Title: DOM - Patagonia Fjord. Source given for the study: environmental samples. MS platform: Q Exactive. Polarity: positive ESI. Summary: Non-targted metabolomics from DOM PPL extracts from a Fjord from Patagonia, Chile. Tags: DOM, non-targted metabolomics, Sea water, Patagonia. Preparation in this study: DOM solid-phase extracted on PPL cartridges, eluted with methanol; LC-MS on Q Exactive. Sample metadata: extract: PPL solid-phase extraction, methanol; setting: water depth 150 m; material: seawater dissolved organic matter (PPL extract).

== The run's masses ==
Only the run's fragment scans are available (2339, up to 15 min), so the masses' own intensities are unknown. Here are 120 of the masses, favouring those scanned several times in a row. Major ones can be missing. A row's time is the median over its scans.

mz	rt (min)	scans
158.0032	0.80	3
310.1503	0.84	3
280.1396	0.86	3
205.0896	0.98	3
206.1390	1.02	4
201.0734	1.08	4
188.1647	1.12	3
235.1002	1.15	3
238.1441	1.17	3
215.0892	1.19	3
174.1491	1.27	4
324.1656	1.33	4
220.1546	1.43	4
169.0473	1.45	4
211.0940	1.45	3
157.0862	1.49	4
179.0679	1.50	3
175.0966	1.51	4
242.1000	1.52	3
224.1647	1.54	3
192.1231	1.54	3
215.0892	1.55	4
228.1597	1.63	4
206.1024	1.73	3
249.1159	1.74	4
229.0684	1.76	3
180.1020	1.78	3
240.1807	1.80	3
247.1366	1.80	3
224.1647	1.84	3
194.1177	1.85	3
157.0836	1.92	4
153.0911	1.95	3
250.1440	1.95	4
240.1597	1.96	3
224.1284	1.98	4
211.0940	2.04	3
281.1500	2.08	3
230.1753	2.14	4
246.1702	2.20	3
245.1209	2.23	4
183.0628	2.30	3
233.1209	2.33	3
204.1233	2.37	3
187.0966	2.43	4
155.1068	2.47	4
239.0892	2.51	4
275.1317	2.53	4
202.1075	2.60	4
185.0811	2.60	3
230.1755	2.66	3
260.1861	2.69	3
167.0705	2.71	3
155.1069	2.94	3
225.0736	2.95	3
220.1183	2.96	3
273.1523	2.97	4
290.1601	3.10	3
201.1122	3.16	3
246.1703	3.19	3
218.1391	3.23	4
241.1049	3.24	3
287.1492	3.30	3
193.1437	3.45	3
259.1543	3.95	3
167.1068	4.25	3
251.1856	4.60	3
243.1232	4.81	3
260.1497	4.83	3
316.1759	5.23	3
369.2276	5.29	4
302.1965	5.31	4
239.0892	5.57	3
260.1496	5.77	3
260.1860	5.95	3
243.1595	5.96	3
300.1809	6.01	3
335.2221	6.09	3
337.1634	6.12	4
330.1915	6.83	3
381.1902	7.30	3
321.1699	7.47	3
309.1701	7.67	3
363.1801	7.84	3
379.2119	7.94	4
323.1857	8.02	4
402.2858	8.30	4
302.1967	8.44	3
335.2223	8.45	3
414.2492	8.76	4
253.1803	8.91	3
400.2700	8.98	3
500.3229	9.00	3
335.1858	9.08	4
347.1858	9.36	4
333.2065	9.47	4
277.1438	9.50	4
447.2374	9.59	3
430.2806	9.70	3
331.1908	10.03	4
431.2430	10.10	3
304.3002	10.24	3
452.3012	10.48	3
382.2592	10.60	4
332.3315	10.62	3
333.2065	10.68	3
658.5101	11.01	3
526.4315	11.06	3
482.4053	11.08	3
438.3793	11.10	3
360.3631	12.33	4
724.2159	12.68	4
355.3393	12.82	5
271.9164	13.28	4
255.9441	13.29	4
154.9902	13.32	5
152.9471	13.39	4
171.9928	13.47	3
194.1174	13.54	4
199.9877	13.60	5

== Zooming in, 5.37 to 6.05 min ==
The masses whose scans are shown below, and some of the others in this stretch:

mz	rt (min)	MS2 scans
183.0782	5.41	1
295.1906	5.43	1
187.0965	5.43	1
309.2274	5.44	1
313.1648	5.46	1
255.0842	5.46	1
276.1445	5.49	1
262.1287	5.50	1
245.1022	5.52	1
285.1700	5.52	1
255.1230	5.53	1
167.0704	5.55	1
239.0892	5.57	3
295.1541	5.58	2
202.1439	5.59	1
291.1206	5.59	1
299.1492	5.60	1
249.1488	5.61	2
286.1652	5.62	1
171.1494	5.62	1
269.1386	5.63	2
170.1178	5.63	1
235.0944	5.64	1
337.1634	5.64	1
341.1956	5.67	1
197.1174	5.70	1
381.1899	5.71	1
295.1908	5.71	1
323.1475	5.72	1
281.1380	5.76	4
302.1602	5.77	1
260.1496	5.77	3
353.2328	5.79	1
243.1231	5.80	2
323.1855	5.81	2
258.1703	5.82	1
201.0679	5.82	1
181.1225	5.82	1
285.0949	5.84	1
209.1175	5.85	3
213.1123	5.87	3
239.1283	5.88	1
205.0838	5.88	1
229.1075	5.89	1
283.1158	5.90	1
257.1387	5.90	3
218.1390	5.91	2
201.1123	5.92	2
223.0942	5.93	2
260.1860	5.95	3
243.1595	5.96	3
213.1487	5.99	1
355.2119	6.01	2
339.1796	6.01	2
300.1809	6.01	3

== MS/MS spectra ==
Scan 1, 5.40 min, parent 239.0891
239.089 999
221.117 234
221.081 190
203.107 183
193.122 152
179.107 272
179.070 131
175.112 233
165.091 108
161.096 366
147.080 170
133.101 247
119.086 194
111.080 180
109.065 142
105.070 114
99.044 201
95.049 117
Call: C10H16NaO5+; most likely C10H16O5 as [M+Na]+. No structure assigned. A better scan would help confirm this. (p = 0.78).
Peaks:
95.049 = C6H7O+
99.044 = C5H7O2+
105.070 = C8H9+
109.065 = C7H9O+
111.080 = C7H11O+
119.086 = C9H11+
147.080 = C10H11O+
179.070 = C10H11O3+
239.089 = precursor

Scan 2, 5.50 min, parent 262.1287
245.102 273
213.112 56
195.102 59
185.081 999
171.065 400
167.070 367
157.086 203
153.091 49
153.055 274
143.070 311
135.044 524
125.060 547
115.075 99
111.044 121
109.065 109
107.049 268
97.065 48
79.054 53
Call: C11H20NO6+; most likely C11H16O6 as [M+NH4]+. No structure assigned. (p = 1.00).
Peaks:
79.054 = C6H7+
97.065 = C6H9O+
107.049 = C7H7O+
109.065 = C7H9O+
111.044 = C6H7O2+
115.075 = C6H11O2+
135.044 = C8H7O2+
143.070 = C7H11O3+
153.055 = C8H9O3+
153.091 = C9H13O2+
157.086 = C8H13O3+
167.070 = C9H11O3+
171.065 = C8H11O4+
185.081 = C9H13O4+
245.102 = C11H17O6+

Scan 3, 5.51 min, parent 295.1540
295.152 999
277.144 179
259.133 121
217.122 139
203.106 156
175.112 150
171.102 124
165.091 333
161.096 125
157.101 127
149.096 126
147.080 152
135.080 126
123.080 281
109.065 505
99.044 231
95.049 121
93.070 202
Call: The ion is C16H23O5+. (p = 1.00).
Peaks:
93.070 = C7H9+
95.049 = C6H7O+
99.044 = C5H7O2+
109.065 = C7H9O+
147.080 = C10H11O+
157.101 = C12H13+
161.096 = C11H13O+
171.102 = C9H15O3+
175.112 = C12H15O+
203.106 = C13H15O2+
217.122 = C14H17O2+
259.133 = C16H19O3+
277.144 = C16H21O4+
295.152 = precursor

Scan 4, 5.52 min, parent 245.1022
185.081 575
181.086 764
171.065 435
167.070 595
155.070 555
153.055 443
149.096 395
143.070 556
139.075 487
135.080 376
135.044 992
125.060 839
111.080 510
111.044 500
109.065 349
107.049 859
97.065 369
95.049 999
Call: Appears at about the same time as scan 2, and the two masses fit one molecule, C11H16O6, as [M+NH4]+ there and [M+H]+ here. That would make the ion C11H17O6+.
Peaks:
95.049 = C6H7O+
97.065 = C6H9O+
107.049 = C7H7O+
109.065 = C7H9O+
111.044 = C6H7O2+
111.080 = C7H11O+
135.044 = C8H7O2+
139.075 = C8H11O2+
143.070 = C7H11O3+
153.055 = C8H9O3+
155.070 = C8H11O3+
167.070 = C9H11O3+
171.065 = C8H11O4+
181.086 = C10H13O3+
185.081 = C9H13O4+

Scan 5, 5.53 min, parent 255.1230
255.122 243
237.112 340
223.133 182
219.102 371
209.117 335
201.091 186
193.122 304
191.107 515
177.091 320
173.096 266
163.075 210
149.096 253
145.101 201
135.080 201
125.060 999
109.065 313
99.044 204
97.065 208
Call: C13H19O5+; most likely C13H18O5 as [M+H]+. No structure assigned. (p = 0.79).
Peaks:
97.065 = C6H9O+
99.044 = C5H7O2+
109.065 = C7H9O+
163.075 = C10H11O2+
173.096 = C12H13O+
177.091 = C11H13O2+
191.107 = C12H15O2+
193.122 = C12H17O2+
201.091 = C13H13O2+
209.117 = C12H17O3+
219.102 = C13H15O3+
237.112 = C13H17O4+
255.122 = precursor

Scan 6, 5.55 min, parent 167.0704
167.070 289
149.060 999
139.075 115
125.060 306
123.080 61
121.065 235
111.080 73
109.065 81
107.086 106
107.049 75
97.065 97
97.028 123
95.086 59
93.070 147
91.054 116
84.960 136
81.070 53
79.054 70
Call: Level 3: related to the [M+H-H2O]+ ion of 3,4-dihydroxyphenylglycol, OCC(O)c1ccc(O)c(O)c1, with +CH2 (+14.0157 Da). Ion formula C9H11O3+. Treat the relationship as a lead only.
Peaks:
79.054 = C6H7+
81.070 = C6H9+
93.070 = C7H9+
95.086 = C7H11+
97.065 = C6H9O+
107.049 = C7H7O+
109.065 = C7H9O+
111.080 = C7H11O+
139.075 = C8H11O2+
149.060 = C9H9O2+
167.070 = precursor

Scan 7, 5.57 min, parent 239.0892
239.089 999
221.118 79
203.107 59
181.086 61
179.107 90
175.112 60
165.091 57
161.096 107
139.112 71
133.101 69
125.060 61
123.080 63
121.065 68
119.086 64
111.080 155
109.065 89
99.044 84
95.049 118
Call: C10H16NaO5+; most likely C10H16O5 as [M+Na]+. No structure assigned. (p = 0.82).
Peaks:
95.049 = C6H7O+
99.044 = C5H7O2+
109.065 = C7H9O+
111.080 = C7H11O+
119.086 = C9H11+
181.086 = C10H13O3+
239.089 = precursor

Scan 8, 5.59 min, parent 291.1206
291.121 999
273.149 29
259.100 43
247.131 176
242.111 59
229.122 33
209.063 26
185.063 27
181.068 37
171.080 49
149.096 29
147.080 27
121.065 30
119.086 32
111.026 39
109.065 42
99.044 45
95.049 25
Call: C14H20NaO5+; most likely C14H20O5 as [M+Na]+. No structure assigned. (p = 0.92).
Peaks:
95.049 = C6H7O+
99.044 = C5H7O2+
109.065 = C7H9O+
119.086 = C9H11+
147.080 = C10H11O+
171.080 = C12H11O+
247.131 = C13H20NaO3+
291.121 = precursor

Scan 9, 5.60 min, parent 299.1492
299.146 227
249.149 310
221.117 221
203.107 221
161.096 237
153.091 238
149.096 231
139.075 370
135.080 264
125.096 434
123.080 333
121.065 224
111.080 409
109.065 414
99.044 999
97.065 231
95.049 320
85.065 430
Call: The ion is C15H23O6+. (p = 1.00).
Peaks:
85.065 = C5H9O+
95.049 = C6H7O+
97.065 = C6H9O+
99.044 = C5H7O2+
109.065 = C7H9O+
111.080 = C7H11O+
125.096 = C8H13O+
139.075 = C8H11O2+
153.091 = C9H13O2+
161.096 = C11H13O+
203.107 = C13H15O2+
221.117 = C13H17O3+
299.146 = precursor

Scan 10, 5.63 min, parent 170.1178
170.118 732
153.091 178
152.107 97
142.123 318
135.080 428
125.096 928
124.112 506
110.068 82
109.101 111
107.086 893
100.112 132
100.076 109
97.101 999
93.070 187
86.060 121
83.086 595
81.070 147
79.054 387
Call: The ion is C9H16NO2+. Possibly formed in the source. (p = 1.00).
Peaks:
79.054 = C6H7+
81.070 = C6H9+
83.086 = C6H11+
86.060 = C4H8NO+
93.070 = C7H9+
97.101 = C7H13+
100.076 = C5H10NO+
100.112 = C6H14N+
107.086 = C8H11+
109.101 = C8H13+
124.112 = C8H14N+
125.096 = C8H13O+
142.123 = C8H16NO+
152.107 = C9H14NO+
153.091 = C9H13O2+
170.118 = precursor

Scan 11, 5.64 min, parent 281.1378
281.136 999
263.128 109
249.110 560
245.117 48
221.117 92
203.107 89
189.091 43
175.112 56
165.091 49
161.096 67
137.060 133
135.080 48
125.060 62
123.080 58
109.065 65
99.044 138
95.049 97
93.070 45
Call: Losses from the precursor: H2O to 263.128, C2H4O2 to 221.117. Fragments with one fitting formula: 137.060 C8H9O2+, 109.065 C7H9O+, 99.044 C5H7O2+, 95.049 C6H7O+, 93.070 C7H9+.

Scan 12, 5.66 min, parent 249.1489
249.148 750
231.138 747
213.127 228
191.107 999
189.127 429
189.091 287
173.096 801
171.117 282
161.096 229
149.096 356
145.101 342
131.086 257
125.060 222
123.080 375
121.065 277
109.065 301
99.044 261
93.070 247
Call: The ion is C15H21O3+. (p = 0.98). Class: Prenol lipids. A better scan would help confirm this.
Peaks:
93.070 = C7H9+
99.044 = C5H7O2+
109.065 = C7H9O+
131.086 = C10H11+
161.096 = C11H13O+
171.117 = C13H15+
173.096 = C12H13O+
189.091 = C12H13O2+
189.127 = C13H17O+
191.107 = C12H15O2+
213.127 = C15H17O+
231.138 = C15H19O2+
249.148 = precursor

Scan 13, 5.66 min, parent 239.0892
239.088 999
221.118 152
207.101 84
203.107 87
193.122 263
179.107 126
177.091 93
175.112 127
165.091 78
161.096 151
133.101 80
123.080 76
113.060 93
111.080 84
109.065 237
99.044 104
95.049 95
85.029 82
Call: C10H16NaO5+; most likely C10H16O5 as [M+Na]+. No structure assigned. A better scan would help confirm this. (p = 0.78).
Peaks:
85.029 = C4H5O2+
95.049 = C6H7O+
99.044 = C5H7O2+
109.065 = C7H9O+
111.080 = C7H11O+
113.060 = C6H9O2+
239.088 = precursor

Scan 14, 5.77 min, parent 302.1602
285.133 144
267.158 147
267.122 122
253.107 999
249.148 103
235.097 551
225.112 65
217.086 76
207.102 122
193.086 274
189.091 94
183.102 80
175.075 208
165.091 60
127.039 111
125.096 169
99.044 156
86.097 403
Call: The ion is C14H24NO6+. (p = 1.00).
Peaks:
99.044 = C5H7O2+
125.096 = C8H13O+
127.039 = C6H7O3+
175.075 = C11H11O2+
183.102 = C10H15O3+
189.091 = C12H13O2+
193.086 = C11H13O3+
207.102 = C12H15O3+
217.086 = C13H13O3+
225.112 = C12H17O4+
235.097 = C13H15O4+
253.107 = C13H17O5+
267.122 = C14H19O5+
285.133 = C14H21O6+

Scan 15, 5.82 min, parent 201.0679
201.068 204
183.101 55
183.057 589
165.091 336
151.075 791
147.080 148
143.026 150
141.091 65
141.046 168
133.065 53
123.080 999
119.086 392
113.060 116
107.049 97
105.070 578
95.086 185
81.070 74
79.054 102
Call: The ion is C10H14ClO2+. (p = 0.97).
Peaks:
79.054 = C6H7+
81.070 = C6H9+
95.086 = C7H11+
105.070 = C8H9+
107.049 = C7H7O+
113.060 = C6H9O2+
119.086 = C9H11+
133.065 = C9H9O+
141.046 = C8H10Cl+
141.091 = C8H13O2+
143.026 = C7H8ClO+
147.080 = C10H11O+
151.075 = C9H11O2+
183.057 = C10H12ClO+
201.068 = precursor

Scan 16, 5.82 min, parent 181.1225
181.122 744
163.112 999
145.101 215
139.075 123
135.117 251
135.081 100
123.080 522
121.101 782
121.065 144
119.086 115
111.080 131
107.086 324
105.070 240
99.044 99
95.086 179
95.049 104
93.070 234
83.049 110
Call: The ion is C11H17O2+. (p = 1.00).
Peaks:
83.049 = C5H7O+
93.070 = C7H9+
95.049 = C6H7O+
95.086 = C7H11+
99.044 = C5H7O2+
105.070 = C8H9+
107.086 = C8H11+
111.080 = C7H11O+
119.086 = C9H11+
135.117 = C10H15+
139.075 = C8H11O2+
163.112 = C11H15O+
181.122 = precursor

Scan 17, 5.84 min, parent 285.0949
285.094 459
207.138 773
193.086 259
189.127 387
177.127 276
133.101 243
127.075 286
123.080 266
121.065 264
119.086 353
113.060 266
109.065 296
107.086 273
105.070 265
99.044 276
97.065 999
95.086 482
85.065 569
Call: Tentative composition C11H18NaO7+. This ion alone may not settle the call. (p = 0.80).
Peaks:
85.065 = C5H9O+
95.086 = C7H11+
97.065 = C6H9O+
99.044 = C5H7O2+
105.070 = C8H9+
107.086 = C8H11+
109.065 = C7H9O+
113.060 = C6H9O2+
119.086 = C9H11+
127.075 = C7H11O2+
193.086 = C11H13O3+
285.094 = precursor

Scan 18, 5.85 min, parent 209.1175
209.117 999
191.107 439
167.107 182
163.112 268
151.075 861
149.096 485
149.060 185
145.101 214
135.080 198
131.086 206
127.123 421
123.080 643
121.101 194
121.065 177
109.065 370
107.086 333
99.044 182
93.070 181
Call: The ion is C12H17O3+. (p = 1.00).
Peaks:
93.070 = C7H9+
99.044 = C5H7O2+
107.086 = C8H11+
109.065 = C7H9O+
131.086 = C10H11+
149.060 = C9H9O2+
151.075 = C9H11O2+
163.112 = C11H15O+
167.107 = C10H15O2+
191.107 = C12H15O2+
209.117 = precursor

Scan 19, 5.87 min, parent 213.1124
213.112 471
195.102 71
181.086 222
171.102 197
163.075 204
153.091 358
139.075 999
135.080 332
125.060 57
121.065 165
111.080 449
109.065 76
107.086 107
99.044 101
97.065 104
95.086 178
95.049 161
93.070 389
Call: The ion is C11H17O4+. (p = 0.99).
Peaks:
93.070 = C7H9+
95.049 = C6H7O+
95.086 = C7H11+
97.065 = C6H9O+
99.044 = C5H7O2+
107.086 = C8H11+
109.065 = C7H9O+
111.080 = C7H11O+
139.075 = C8H11O2+
153.091 = C9H13O2+
163.075 = C10H11O2+
171.102 = C9H15O3+
181.086 = C10H13O3+
195.102 = C11H15O3+
213.112 = precursor

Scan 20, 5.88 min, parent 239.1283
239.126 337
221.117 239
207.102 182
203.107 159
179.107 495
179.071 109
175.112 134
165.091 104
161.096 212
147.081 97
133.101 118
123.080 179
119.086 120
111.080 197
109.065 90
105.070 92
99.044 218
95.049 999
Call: The ion is C13H19O4+. (p = 1.00).
Peaks:
95.049 = C6H7O+
99.044 = C5H7O2+
105.070 = C8H9+
109.065 = C7H9O+
111.080 = C7H11O+
119.086 = C9H11+
147.081 = C10H11O+
161.096 = C11H13O+
175.112 = C12H15O+
179.071 = C10H11O3+
179.107 = C11H15O2+
203.107 = C13H15O2+
207.102 = C12H15O3+
221.117 = C13H17O3+
239.126 = precursor

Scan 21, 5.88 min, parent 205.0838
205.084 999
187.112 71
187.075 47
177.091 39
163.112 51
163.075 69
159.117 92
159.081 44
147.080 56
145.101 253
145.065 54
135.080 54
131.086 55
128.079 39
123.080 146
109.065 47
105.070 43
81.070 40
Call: Tentative composition C10H14NaO3+. (p = 0.82).
Peaks:
81.070 = C6H9+
105.070 = C8H9+
109.065 = C7H9O+
131.086 = C10H11+
145.065 = C10H9O+
147.080 = C10H11O+
163.075 = C10H11O2+
205.084 = precursor

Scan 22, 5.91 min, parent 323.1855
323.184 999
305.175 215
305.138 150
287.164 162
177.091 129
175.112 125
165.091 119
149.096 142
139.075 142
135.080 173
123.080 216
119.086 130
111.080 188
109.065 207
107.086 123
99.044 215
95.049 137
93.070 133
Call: The ion is C18H27O5+. (p = 0.98).
Peaks:
93.070 = C7H9+
95.049 = C6H7O+
99.044 = C5H7O2+
107.086 = C8H11+
109.065 = C7H9O+
111.080 = C7H11O+
119.086 = C9H11+
139.075 = C8H11O2+
175.112 = C12H15O+
177.091 = C11H13O2+
287.164 = C18H23O3+
305.175 = C18H25O4+
323.184 = precursor

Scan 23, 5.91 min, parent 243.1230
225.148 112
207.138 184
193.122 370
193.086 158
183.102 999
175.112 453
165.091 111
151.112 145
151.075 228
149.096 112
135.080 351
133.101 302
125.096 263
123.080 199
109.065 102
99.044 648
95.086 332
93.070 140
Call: The ion is C12H19O5+. (p = 1.00).
Peaks:
93.070 = C7H9+
95.086 = C7H11+
99.044 = C5H7O2+
109.065 = C7H9O+
125.096 = C8H13O+
151.075 = C9H11O2+
151.112 = C10H15O+
183.102 = C10H15O3+
193.086 = C11H13O3+

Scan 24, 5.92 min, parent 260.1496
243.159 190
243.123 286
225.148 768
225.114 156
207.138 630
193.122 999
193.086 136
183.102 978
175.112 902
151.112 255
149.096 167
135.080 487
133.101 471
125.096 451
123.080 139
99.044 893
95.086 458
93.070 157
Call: Tentative composition C12H22NO5+. (p = 0.89).
Peaks:
93.070 = C7H9+
95.086 = C7H11+
99.044 = C5H7O2+
125.096 = C8H13O+
151.112 = C10H15O+
183.102 = C10H15O3+
193.086 = C11H13O3+
243.123 = C12H19O5+

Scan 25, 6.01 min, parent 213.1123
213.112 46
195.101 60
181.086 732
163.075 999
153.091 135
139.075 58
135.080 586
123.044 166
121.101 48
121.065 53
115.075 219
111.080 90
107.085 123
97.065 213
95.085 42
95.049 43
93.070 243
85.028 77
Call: The ion is C11H17O4+. (p = 1.00).
Peaks:
85.028 = C4H5O2+
93.070 = C7H9+
95.049 = C6H7O+
95.085 = C7H11+
97.065 = C6H9O+
107.085 = C8H11+
111.080 = C7H11O+
115.075 = C6H11O2+
123.044 = C7H7O2+
139.075 = C8H11O2+
153.091 = C9H13O2+
163.075 = C10H11O2+
181.086 = C10H13O3+
195.101 = C11H15O3+
213.112 = precursor

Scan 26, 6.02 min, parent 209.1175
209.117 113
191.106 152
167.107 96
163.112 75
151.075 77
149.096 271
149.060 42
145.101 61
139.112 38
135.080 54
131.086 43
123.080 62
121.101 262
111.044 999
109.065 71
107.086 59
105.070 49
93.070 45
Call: The ion is C12H17O3+. (p = 1.00).
Peaks:
93.070 = C7H9+
105.070 = C8H9+
107.086 = C8H11+
109.065 = C7H9O+
111.044 = C6H7O2+
131.086 = C10H11+
149.060 = C9H9O2+
151.075 = C9H11O2+
163.112 = C11H15O+
167.107 = C10H15O2+
191.106 = C12H15O2+
209.117 = precursor

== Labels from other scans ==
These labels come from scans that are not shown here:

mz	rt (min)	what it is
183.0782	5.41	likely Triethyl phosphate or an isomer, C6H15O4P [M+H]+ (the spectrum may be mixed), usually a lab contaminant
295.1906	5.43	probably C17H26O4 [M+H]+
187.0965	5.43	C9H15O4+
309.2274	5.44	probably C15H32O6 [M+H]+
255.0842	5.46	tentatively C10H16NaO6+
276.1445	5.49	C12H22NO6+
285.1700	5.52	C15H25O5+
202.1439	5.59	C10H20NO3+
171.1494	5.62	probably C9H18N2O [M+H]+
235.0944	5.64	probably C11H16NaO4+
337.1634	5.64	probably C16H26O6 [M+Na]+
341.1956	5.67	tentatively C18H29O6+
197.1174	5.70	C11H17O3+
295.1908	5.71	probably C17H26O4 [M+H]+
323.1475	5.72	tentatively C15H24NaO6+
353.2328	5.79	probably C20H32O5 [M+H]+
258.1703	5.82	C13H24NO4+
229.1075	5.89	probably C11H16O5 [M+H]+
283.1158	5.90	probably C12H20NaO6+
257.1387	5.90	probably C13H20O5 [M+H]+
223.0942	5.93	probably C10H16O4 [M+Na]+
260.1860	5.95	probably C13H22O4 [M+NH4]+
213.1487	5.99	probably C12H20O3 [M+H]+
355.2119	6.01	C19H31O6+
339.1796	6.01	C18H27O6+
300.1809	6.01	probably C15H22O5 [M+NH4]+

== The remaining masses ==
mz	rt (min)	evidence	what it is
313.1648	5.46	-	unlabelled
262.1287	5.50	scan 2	probably C11H16O6 [M+NH4]+
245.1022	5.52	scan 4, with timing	probably [M+H]+ of the molecule that gives 262.1287 (C11H16O6)
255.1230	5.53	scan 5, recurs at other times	probably C13H18O5 [M+H]+ (perhaps background, or a peak's tail)
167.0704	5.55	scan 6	C9H11O3+
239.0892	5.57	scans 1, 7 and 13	probably C10H16O5 [M+Na]+
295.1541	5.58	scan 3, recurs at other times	C16H23O5+ (perhaps background, or a peak's tail)
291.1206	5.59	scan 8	probably C14H20O5 [M+Na]+
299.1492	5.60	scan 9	C15H23O6+
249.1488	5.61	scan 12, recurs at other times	probably C15H21O3+ (perhaps background, or a peak's tail)
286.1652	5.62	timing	probably [M+NH4]+ of the molecule that gives 291.1206 (C14H20O5)
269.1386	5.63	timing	probably [M+H]+ of the molecule that gives 291.1206 (C14H20O5)
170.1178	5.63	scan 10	C9H16NO2+
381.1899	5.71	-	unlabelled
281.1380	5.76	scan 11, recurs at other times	unlabelled (perhaps background, or a peak's tail)
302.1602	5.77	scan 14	C14H24NO6+
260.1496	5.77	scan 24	tentatively C12H22NO5+
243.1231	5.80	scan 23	C12H19O5+
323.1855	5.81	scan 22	C18H27O5+
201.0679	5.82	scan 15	C10H14ClO2+
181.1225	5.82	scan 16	C11H17O2+
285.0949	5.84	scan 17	tentatively C11H18NaO7+
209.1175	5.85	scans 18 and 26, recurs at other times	C12H17O3+ (perhaps background, or a peak's tail)
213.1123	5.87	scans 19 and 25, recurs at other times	C11H17O4+ (perhaps background, or a peak's tail)
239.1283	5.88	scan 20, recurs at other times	C13H19O4+ (perhaps background, or a peak's tail)
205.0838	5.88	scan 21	tentatively C10H14NaO3+
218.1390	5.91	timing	probably [M+NH4]+ of the molecule that gives 223.0942 (C10H16O4)
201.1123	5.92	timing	probably [M+H]+ of the molecule that gives 223.0942 (C10H16O4)
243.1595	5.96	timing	probably [M+H]+ of the molecule that gives 260.1860 (C13H22O4)

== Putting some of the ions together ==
- At 5.50 min, 2 masses probably come from one molecule, C11H16O6: 262.1287 [M+NH4]+ and 245.1022 [M+H]+.
- At 5.59 min, 3 masses probably come from one molecule, C14H20O5: 291.1206 [M+Na]+, 269.1386 [M+H]+ and 286.1652 [M+NH4]+.
- At 5.93 min, 3 masses probably come from one molecule, C10H16O4: 223.0942 [M+Na]+, 201.1123 [M+H]+ and 218.1390 [M+NH4]+.
- At 5.95 min, 2 masses probably come from one molecule, C13H22O4: 260.1860 [M+NH4]+ and 243.1595 [M+H]+.